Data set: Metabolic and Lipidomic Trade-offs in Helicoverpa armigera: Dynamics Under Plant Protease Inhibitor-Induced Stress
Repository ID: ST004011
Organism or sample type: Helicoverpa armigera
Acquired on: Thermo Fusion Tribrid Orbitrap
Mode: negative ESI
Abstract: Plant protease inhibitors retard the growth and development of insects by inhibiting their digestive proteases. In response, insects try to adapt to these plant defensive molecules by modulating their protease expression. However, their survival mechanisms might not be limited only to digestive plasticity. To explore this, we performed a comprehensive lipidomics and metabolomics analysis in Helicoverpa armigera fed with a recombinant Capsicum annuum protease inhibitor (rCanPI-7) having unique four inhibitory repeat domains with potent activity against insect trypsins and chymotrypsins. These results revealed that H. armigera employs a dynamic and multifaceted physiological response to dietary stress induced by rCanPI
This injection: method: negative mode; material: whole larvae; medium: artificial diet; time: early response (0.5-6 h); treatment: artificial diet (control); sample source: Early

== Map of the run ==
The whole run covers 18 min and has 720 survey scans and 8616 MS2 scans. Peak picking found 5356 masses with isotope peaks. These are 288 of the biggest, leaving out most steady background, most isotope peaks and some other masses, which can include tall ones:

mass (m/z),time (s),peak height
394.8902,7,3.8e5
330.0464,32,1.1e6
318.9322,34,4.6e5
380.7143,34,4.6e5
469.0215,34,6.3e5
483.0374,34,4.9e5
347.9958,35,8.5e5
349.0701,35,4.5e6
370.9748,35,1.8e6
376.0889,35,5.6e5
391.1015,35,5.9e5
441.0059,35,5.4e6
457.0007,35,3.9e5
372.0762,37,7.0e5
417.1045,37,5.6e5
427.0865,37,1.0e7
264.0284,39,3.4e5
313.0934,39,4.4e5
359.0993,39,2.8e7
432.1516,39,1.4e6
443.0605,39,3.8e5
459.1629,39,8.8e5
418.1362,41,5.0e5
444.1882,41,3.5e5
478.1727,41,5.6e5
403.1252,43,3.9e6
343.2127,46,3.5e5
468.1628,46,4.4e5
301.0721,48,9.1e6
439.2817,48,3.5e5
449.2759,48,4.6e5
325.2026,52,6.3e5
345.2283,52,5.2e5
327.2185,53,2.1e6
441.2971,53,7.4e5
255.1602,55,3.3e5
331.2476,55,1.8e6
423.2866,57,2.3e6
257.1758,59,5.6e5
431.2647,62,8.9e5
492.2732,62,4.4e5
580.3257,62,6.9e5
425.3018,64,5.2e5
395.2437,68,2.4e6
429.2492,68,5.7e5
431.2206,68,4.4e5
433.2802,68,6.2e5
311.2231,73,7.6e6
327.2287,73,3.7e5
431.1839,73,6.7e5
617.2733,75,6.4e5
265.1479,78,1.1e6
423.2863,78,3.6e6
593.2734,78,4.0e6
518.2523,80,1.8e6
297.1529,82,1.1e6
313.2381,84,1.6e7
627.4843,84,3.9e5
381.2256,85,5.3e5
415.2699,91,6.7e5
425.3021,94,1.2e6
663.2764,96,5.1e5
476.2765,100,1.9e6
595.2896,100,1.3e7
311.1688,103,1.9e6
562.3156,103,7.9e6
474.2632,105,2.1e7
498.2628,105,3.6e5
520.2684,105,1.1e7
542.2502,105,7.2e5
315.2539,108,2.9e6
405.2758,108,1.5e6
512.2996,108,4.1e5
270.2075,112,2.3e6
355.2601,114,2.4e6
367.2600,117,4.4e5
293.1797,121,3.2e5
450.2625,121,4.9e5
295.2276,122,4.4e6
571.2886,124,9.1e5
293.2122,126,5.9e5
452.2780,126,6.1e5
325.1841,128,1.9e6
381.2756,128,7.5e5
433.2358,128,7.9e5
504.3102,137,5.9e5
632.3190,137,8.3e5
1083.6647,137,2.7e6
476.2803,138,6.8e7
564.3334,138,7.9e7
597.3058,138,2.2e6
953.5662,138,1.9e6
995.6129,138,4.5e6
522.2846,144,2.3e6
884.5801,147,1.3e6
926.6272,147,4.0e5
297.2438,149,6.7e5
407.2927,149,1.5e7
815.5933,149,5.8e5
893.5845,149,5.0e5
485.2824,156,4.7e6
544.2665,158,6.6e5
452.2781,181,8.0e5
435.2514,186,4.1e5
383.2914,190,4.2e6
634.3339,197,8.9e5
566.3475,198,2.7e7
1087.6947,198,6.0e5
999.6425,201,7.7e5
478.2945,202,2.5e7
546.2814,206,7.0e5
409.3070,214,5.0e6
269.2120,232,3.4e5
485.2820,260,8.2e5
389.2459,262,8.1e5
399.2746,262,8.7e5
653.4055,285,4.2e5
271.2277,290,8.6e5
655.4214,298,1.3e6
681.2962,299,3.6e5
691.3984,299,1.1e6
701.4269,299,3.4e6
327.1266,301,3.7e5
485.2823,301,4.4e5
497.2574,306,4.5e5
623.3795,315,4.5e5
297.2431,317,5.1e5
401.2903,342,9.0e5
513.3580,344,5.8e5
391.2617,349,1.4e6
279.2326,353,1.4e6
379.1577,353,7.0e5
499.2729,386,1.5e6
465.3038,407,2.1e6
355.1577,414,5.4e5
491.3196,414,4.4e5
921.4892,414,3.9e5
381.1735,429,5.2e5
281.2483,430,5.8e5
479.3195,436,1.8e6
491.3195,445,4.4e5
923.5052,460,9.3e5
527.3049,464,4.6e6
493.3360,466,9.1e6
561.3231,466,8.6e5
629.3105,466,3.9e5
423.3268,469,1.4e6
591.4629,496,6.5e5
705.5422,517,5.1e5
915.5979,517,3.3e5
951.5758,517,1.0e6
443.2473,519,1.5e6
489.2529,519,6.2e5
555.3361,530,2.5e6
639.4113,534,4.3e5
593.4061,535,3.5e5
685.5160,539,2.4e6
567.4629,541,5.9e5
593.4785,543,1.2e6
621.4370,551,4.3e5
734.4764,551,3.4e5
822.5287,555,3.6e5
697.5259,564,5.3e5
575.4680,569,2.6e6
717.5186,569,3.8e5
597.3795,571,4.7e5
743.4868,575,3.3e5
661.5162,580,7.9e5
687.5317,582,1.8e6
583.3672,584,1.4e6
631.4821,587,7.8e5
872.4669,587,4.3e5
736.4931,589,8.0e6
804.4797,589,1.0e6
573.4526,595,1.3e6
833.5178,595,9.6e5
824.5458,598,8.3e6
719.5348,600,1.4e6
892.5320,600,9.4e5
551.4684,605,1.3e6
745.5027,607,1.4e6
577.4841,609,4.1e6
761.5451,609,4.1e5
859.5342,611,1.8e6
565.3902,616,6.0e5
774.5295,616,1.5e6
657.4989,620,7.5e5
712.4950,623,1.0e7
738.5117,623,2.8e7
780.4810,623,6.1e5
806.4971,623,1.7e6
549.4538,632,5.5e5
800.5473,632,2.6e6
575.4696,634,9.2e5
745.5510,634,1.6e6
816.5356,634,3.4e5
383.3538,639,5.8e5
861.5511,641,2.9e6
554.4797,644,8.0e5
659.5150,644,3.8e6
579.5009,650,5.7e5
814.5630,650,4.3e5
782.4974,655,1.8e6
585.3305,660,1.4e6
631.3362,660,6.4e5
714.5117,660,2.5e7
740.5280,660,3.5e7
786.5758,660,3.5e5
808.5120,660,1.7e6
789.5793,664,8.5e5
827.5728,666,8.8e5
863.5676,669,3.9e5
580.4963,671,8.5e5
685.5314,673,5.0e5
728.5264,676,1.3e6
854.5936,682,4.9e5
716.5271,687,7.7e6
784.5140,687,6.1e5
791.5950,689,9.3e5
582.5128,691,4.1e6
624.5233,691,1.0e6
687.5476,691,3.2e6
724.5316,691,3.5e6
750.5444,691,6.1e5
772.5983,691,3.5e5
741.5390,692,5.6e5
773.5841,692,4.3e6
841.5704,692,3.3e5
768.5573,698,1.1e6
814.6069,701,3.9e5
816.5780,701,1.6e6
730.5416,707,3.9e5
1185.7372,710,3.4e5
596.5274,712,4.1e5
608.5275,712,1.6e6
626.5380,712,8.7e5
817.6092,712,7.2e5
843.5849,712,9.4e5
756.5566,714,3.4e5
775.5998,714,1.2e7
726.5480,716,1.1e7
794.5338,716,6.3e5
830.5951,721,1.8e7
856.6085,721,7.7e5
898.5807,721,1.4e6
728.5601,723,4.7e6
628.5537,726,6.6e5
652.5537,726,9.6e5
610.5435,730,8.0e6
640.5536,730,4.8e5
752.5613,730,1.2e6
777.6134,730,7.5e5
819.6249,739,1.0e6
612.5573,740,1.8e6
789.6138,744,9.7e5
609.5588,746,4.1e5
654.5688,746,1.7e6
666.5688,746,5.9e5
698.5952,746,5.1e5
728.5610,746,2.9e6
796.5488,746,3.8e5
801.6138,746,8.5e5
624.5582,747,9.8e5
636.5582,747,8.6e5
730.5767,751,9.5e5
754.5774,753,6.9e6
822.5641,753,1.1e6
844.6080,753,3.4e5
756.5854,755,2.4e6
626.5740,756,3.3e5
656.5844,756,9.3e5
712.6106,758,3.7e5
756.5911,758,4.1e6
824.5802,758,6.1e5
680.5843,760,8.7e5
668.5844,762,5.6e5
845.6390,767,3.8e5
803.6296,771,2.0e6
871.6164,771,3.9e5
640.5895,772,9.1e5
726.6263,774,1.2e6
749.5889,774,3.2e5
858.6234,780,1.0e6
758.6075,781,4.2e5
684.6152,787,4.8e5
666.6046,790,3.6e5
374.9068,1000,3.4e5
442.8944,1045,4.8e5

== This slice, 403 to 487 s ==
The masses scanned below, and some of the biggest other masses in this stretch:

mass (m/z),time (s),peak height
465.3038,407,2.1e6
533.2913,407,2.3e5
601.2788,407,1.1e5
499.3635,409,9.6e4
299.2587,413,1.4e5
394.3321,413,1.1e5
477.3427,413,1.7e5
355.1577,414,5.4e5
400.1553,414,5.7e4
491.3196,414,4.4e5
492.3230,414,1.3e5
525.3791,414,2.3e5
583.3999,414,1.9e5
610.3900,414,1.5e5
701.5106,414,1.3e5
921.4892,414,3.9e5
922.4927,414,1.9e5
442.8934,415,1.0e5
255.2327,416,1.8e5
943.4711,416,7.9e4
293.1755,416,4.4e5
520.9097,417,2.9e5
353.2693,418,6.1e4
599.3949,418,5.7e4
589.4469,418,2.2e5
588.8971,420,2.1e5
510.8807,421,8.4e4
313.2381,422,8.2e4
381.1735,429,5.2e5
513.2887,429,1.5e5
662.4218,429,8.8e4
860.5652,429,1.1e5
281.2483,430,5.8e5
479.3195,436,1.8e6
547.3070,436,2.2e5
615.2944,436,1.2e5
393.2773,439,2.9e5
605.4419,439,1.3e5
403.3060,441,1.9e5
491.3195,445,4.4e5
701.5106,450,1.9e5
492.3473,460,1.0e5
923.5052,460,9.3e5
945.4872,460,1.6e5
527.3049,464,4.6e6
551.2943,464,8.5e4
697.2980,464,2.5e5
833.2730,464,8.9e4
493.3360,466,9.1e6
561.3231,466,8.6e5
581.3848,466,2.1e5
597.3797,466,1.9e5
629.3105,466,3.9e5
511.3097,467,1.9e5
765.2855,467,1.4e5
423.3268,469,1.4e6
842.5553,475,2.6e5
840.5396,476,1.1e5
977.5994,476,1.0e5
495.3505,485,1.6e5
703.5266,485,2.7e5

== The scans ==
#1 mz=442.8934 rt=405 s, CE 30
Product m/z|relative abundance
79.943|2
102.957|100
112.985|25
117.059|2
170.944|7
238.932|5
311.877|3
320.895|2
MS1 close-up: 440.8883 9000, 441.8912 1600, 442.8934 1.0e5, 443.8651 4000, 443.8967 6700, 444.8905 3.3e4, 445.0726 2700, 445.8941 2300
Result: Reads as inorganic or metal-containing ion. Confidence 0.80.

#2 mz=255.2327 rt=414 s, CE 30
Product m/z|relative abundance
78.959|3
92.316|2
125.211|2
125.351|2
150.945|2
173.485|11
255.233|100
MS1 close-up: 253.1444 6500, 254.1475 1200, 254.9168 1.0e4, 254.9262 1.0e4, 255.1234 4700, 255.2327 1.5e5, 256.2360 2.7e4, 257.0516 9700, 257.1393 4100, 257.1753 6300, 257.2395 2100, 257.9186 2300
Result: Tentative composition C16H31O2-. This scan alone may not settle the call.

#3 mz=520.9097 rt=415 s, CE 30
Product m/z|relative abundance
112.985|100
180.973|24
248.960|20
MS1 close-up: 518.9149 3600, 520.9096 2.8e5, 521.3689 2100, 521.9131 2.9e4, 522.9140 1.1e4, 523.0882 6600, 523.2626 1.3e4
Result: Reads as inorganic or metal-containing ion. Confidence 0.80.

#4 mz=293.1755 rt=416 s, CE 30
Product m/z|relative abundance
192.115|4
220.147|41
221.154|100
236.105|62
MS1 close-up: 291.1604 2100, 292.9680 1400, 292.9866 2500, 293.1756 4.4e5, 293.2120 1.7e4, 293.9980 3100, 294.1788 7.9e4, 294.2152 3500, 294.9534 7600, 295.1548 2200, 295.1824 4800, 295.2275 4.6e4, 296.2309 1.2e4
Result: Precursor ion composition C17H25O4-; no structure assigned.
Annotated peaks:
220.147: C14H20O2-•
221.154: C14H21O2- (C3H4O2 lost)
236.105: C13H16O4-•

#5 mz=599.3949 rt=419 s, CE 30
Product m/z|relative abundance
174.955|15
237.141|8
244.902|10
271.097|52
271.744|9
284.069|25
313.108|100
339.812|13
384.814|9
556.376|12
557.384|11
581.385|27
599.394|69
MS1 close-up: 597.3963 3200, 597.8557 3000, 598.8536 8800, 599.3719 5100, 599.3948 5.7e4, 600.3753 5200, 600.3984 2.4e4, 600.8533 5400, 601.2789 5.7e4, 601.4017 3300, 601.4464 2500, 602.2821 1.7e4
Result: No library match. No formula scored well. Precursor loses H2O to 581.385, C2H2O to 557.384.

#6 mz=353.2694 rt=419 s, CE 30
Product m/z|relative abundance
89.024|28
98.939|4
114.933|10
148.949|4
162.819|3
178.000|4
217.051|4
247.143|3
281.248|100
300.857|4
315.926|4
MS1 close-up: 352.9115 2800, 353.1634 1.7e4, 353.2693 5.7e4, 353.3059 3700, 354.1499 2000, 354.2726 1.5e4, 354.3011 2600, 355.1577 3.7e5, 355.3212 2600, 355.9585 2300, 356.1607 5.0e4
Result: Tentatively the lipid FA 18:1 ester of lactic acid (C21H38O4, [M-H]-). This scan alone may not settle the call. Confidence 0.65.
Annotated peaks:
89.024: C3H5O3-
281.248: C18H33O2- (C3H4O2 lost)

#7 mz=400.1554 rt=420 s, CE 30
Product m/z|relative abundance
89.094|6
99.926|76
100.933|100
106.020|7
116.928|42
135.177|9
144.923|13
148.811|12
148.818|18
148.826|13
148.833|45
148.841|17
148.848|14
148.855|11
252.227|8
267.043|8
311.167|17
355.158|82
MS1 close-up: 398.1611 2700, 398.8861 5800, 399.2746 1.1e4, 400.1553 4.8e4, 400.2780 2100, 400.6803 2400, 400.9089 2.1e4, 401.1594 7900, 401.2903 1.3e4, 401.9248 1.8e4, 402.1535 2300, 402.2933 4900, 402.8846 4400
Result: Reads as metal adduct ion. Confidence 0.57.

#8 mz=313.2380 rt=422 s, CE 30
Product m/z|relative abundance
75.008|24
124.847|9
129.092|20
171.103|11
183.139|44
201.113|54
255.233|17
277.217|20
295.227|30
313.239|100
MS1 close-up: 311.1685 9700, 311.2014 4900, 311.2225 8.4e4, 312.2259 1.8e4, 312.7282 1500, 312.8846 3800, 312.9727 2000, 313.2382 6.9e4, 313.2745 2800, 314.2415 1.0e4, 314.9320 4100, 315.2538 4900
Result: Ion formula C18H33O4-; adduct and structure open. Confidence 1.00. Likely class: Fatty Acyls.
Annotated peaks:
75.008: C2H3O3-
129.092: C7H13O2-
171.103: C9H15O3-
183.139: C11H19O2-
201.113: C10H17O4-
255.233: C16H31O2- (C2H2O2 lost)
277.217: C18H29O2- (2 H2O lost)
295.227: C18H31O3- (H2O lost)
313.239: C18H33O4- (precursor)

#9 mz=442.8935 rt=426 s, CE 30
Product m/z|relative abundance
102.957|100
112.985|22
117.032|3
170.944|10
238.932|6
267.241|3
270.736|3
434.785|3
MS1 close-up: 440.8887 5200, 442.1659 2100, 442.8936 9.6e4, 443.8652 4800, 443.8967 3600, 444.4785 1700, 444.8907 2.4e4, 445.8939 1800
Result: Reads as inorganic or metal-containing ion. Confidence 0.80.

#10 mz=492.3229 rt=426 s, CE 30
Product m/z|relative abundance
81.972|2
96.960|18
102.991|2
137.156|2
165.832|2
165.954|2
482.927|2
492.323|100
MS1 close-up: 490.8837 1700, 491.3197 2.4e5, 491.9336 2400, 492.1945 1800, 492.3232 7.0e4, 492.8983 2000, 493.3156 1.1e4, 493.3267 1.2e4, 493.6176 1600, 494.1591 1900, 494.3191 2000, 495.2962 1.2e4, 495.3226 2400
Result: [M-H]- of C29H48O4S; probably CCC(C=CC(C)C1CCC2C3CC=C4CC(OS(=O)(=O)O)CCC4(C)C3CCC12C)C(C)C or a near isomer. The selected precursor is its M+1 isotope peak. Confidence 0.72.

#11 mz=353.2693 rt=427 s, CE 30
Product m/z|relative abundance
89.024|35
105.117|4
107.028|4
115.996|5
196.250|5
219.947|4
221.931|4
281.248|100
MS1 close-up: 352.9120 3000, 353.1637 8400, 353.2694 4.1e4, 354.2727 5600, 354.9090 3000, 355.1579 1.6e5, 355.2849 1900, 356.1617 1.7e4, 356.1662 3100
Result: Tentatively the lipid FA 18:1 ester of lactic acid (C21H38O4, [M-H]-). Confidence 0.69.
Annotated peaks:
89.024: C3H5O3-
281.248: C18H33O2- (C3H4O2 lost)

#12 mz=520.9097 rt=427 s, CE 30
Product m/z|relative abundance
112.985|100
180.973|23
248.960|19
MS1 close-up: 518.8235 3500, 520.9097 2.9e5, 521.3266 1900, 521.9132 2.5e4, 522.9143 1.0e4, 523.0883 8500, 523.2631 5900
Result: Reads as inorganic or metal-containing ion. Confidence 0.80.

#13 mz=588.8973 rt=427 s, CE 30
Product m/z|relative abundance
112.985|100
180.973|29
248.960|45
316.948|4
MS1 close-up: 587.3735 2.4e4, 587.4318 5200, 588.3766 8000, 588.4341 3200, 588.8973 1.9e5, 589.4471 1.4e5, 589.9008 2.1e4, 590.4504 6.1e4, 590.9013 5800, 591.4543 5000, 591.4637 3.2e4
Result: Reads as inorganic or metal-containing ion. Confidence 0.80.

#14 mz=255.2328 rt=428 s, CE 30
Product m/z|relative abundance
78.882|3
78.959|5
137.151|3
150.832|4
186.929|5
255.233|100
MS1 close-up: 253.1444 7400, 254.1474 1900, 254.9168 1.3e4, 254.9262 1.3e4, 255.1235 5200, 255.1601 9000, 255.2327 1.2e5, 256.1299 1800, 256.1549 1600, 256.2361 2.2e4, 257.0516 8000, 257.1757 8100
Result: Tentative composition C16H31O2-. May be an in-source fragment.

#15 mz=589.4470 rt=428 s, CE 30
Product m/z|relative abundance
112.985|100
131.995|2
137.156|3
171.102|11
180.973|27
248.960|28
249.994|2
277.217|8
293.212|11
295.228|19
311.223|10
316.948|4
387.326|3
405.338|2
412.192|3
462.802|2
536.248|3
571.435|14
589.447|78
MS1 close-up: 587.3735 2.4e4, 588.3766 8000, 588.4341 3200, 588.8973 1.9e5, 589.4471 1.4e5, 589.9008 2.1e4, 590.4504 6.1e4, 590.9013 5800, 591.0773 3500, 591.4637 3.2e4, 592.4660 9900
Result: Tentative composition C36H61O6-. This ion alone may not settle the call. Much of the strong signal is not assigned to this ion. The spectrum may be mixed.

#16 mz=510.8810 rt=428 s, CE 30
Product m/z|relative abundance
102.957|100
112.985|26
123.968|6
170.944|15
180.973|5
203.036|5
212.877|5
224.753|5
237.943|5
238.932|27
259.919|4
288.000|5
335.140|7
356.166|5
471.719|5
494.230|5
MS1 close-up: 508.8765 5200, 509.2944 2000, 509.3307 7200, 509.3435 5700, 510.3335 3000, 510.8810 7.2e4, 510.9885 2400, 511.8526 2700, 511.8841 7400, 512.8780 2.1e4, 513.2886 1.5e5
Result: Reads as inorganic or metal-containing ion. Confidence 0.80.

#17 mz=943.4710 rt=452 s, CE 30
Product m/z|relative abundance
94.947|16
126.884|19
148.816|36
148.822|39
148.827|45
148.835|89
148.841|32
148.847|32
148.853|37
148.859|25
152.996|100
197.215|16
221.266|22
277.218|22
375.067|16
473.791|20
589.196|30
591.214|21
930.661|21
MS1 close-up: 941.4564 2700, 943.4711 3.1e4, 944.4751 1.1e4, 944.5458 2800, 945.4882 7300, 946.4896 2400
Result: Tentative composition C45H78NaO15P2-. This ion alone may not settle the call. Much of the strong signal is not assigned to this ion.

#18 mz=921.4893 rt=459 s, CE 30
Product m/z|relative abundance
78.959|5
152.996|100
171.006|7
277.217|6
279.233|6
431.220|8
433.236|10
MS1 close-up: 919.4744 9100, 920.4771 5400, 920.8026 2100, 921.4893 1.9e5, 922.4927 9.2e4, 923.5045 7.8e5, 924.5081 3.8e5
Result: Tentatively CCC=CC=CC=CCCCCCCCCCC(=O)OCC(O)COP(=O)(O)OCC(O)COP(=O)(O)OCC(O)COC(=O)CCCCCCCCC=CC=CCCCCC or a related isomer (C45H80O15P2, [M-H]-). Confidence 0.52. Likely class: Glycerophospholipids.
Candidates for C45H80O15P2 [M-H]-, with the chance of each:
CCC=CC=CC=CCCCCCCCCCC(=O)OCC(O)COP(=O)(O)OCC(O)COP(=O)(O)OCC(O)COC(=O)CCCCCCCCC=CC=CCCCCC, p=42%
not listed, p=58%
Annotated peaks:
78.959: O3P-
152.996: C3H6O5P-
171.006: C3H8O6P-
277.217: C18H29O2-
279.233: C18H31O2-

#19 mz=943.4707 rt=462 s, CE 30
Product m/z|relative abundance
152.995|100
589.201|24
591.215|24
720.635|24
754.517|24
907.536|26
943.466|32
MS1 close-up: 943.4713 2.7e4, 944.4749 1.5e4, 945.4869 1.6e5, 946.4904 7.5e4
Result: Elutes with scan 18, and together they fit one molecule, C45H80O15P2, as [M-H]- there and [M+Na-2H]- here. Tentatively CCC=CC=CC=CCCCCCCCCCC(=O)OCC(O)COP(=O)(O)OCC(O)COP(=O)(O)OCC(O)COC(=O)CCCCCCCCC=CC=CCCCCC or a related isomer (C45H80O15P2, [M+Na-2H]-). Confidence 0.52. Likely class: Glycerophospholipids. This ion alone may not settle the call.

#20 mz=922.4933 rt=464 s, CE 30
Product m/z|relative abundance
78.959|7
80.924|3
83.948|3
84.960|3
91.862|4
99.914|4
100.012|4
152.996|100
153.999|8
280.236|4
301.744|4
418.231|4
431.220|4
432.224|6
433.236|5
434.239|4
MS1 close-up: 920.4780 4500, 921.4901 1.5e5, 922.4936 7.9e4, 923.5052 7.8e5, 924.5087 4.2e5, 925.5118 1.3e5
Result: Tentatively CCC=CC=CC=CCCCCCCCCCC(=O)OCC(O)COP(=O)(O)OCC(O)COP(=O)(O)OCC(O)COC(=O)CCCCCCCCC=CC=CCCCCC or a related isomer (C45H80O15P2, [M-H]-). Confidence 0.52. Likely class: Glycerophospholipids. The selected precursor is its M+1 isotope peak.

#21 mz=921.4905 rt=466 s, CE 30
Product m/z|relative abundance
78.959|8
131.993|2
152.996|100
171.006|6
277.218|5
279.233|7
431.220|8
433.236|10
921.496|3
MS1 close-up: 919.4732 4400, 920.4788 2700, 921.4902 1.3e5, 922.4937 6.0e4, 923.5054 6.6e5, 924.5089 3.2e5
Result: Tentatively CCC=CC=CC=CCCCCCCCCCC(=O)OCC(O)COP(=O)(O)OCC(O)COP(=O)(O)OCC(O)COC(=O)CCCCCCCCC=CC=CCCCCC or a related isomer (C45H80O15P2, [M-H]-). Confidence 0.52. Likely class: Glycerophospholipids.
Candidates for C45H80O15P2 [M-H]-, with the chance of each:
CCC=CC=CC=CCCCCCCCCCC(=O)OCC(O)COP(=O)(O)OCC(O)COP(=O)(O)OCC(O)COC(=O)CCCCCCCCC=CC=CCCCCC, p=42%
not listed, p=58%
Annotated peaks:
78.959: O3P-
152.996: C3H6O5P-
171.006: C3H8O6P-
277.218: C18H29O2-
279.233: C18H31O2-
921.496: C45H79O15P2- (precursor)

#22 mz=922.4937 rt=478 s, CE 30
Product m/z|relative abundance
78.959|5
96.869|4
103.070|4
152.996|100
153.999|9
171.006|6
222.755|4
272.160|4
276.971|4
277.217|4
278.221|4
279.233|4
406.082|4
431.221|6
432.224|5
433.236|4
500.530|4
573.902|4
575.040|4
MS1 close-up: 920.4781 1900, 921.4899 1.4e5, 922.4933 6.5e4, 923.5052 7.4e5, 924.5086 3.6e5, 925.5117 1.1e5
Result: Tentatively CCCCCC=CCC=CCC=CCC=CCCCC(=O)OCC(O)COP(=O)(O)OCC(O)COP(=O)(O)OCC(O)COC(=O)CCCCCC=CCCCCCCCC or a related isomer (C45H80O15P2, [M-H]-). The selected precursor is its M+1 isotope peak. Confidence 0.52.

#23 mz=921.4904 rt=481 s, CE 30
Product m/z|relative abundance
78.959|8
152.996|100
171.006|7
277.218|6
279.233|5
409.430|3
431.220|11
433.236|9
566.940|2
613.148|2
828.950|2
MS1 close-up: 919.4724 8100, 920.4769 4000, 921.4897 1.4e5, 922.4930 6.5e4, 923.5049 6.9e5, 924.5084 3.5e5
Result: Tentatively CCC=CC=CC=CCCCCCCCCCC(=O)OCC(O)COP(=O)(O)OCC(O)COP(=O)(O)OCC(O)COC(=O)CCCCCCCCC=CC=CCCCCC or a related isomer (C45H80O15P2, [M-H]-). Confidence 0.52. Likely class: Glycerophospholipids.
Candidates for C45H80O15P2 [M-H]-, with the chance of each:
CCC=CC=CC=CCCCCCCCCCC(=O)OCC(O)COP(=O)(O)OCC(O)COP(=O)(O)OCC(O)COC(=O)CCCCCCCCC=CC=CCCCCC, p=42%
not listed, p=58%
Annotated peaks:
78.959: O3P-
152.996: C3H6O5P-
171.006: C3H8O6P-
277.218: C18H29O2-
279.233: C18H31O2-

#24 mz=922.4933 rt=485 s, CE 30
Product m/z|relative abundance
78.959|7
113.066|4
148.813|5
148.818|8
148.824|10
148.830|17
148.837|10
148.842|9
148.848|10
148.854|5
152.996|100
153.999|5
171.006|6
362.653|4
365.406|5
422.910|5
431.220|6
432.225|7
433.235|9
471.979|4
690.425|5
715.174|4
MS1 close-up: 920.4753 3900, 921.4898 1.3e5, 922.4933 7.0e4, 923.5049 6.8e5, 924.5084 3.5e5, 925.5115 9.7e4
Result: Tentatively CCC=CC=CC=CCCCCCCCCCC(=O)OCC(O)COP(=O)(O)OCC(O)COP(=O)(O)OCC(O)COC(=O)CCCCCCCCC=CC=CCCCCC or a related isomer (C45H80O15P2, [M-H]-). Confidence 0.52. Likely class: Glycerophospholipids. The selected precursor is its M+1 isotope peak.

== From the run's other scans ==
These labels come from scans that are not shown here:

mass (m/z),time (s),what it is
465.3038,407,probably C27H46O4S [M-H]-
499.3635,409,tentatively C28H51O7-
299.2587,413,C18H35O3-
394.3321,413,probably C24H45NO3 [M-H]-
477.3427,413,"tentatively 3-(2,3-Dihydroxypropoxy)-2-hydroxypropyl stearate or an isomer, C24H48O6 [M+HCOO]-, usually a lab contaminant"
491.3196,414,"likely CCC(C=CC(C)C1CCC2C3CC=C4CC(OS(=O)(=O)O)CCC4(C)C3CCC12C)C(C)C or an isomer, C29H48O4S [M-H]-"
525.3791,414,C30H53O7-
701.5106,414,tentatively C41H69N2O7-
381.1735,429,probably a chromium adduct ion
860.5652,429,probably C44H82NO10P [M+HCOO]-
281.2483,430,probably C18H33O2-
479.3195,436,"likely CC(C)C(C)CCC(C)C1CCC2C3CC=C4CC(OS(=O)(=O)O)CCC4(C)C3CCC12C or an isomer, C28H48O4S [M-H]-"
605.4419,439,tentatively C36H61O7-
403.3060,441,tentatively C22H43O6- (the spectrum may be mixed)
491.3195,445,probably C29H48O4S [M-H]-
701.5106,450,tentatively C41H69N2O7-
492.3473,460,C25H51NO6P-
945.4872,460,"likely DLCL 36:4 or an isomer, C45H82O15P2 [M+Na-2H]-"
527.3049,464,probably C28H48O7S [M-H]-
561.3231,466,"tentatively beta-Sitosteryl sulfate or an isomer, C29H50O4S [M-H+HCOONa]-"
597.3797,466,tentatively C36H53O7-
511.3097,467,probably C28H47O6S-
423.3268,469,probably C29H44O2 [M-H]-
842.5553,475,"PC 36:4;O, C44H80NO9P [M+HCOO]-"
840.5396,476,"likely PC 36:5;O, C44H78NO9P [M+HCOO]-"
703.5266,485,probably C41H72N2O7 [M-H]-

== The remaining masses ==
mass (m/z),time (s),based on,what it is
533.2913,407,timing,probably [M-H+HCOONa]- of the molecule that gives 465.3038 (C27H46O4S)
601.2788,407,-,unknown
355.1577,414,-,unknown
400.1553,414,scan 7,probably a metal adduct ion
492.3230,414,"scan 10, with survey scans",probably an isotope peak of 491.3196
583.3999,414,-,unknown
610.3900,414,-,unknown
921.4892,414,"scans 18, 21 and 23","tentatively CCC=CC=CC=CCCCCCCCCCC(=O)OCC(O)COP(=O)(O)OCC(O)COP(=O)(O)OCC(O)COC(=O)CCCCCCCCC=CC=CCCCCC or an isomer, C45H80O15P2 [M-H]-"
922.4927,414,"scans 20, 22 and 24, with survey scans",probably an isotope peak of 921.4892
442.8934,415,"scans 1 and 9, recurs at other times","probably an inorganic or metal-containing ion (perhaps background, or a peak's tail)"
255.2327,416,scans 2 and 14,tentatively C16H31O2-
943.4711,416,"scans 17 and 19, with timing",probably [M+Na-2H]- of the molecule that gives 921.4892 (C45H80O15P2)
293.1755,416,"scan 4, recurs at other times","C17H25O4- (perhaps background, or a peak's tail)"
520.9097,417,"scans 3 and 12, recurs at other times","probably an inorganic or metal-containing ion (perhaps background, or a peak's tail)"
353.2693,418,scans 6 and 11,"tentatively FA 18:1 ester of lactic acid, C21H38O4 [M-H]-"
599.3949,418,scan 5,unknown
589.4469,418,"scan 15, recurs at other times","tentatively C36H61O6- (the spectrum may be mixed) (perhaps background, or a peak's tail)"
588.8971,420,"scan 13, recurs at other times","probably an inorganic or metal-containing ion (perhaps background, or a peak's tail)"
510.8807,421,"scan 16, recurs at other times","probably an inorganic or metal-containing ion (perhaps background, or a peak's tail)"
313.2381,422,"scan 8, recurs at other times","C18H33O4- (perhaps background, or a peak's tail)"
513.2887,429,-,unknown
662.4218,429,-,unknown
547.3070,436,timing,probably [M-H+HCOONa]- of the molecule that gives 479.3195 (C28H48O4S)
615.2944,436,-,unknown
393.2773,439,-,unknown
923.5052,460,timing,probably [M-H]- of the molecule that gives 945.4872 (likely DLCL 36:4 or an isomer)
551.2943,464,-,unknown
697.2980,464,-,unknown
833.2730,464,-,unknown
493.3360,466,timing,probably [M-H]- of the molecule that gives 561.3231 (tentatively beta-Sitosteryl sulfate or an isomer)
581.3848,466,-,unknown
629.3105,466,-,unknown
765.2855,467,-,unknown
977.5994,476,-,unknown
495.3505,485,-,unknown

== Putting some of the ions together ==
- At 407 s, 2 masses probably come from one molecule, C27H46O4S: 465.3038 [M-H]- and 533.2913 [M-H+HCOONa]-.
- At 414 s, 2 masses probably come from one molecule, tentatively CCC=CC=CC=CCCCCCCCCCC(=O)OCC(O)COP(=O)(O)OCC(O)COP(=O)(O)OCC(O)COC(=O)CCCCCCCCC=CC=CCCCCC or an isomer (C45H80O15P2): 921.4892 [M-H]- and 943.4711 [M+Na-2H]-.
- At 436 s, 2 masses probably come from one molecule, likely CC(C)C(C)CCC(C)C1CCC2C3CC=C4CC(OS(=O)(=O)O)CCC4(C)C3CCC12C or an isomer (C28H48O4S): 479.3195 [M-H]- and 547.3070 [M-H+HCOONa]-.
- At 460 s, 2 masses probably come from one molecule, likely DLCL 36:4 or an isomer (C45H82O15P2): 945.4872 [M+Na-2H]- and 923.5052 [M-H]-.
- At 466 s, 2 masses probably come from one molecule, tentatively beta-Sitosteryl sulfate or an isomer (C29H50O4S): 561.3231 [M-H+HCOONa]- and 493.3360 [M-H]-.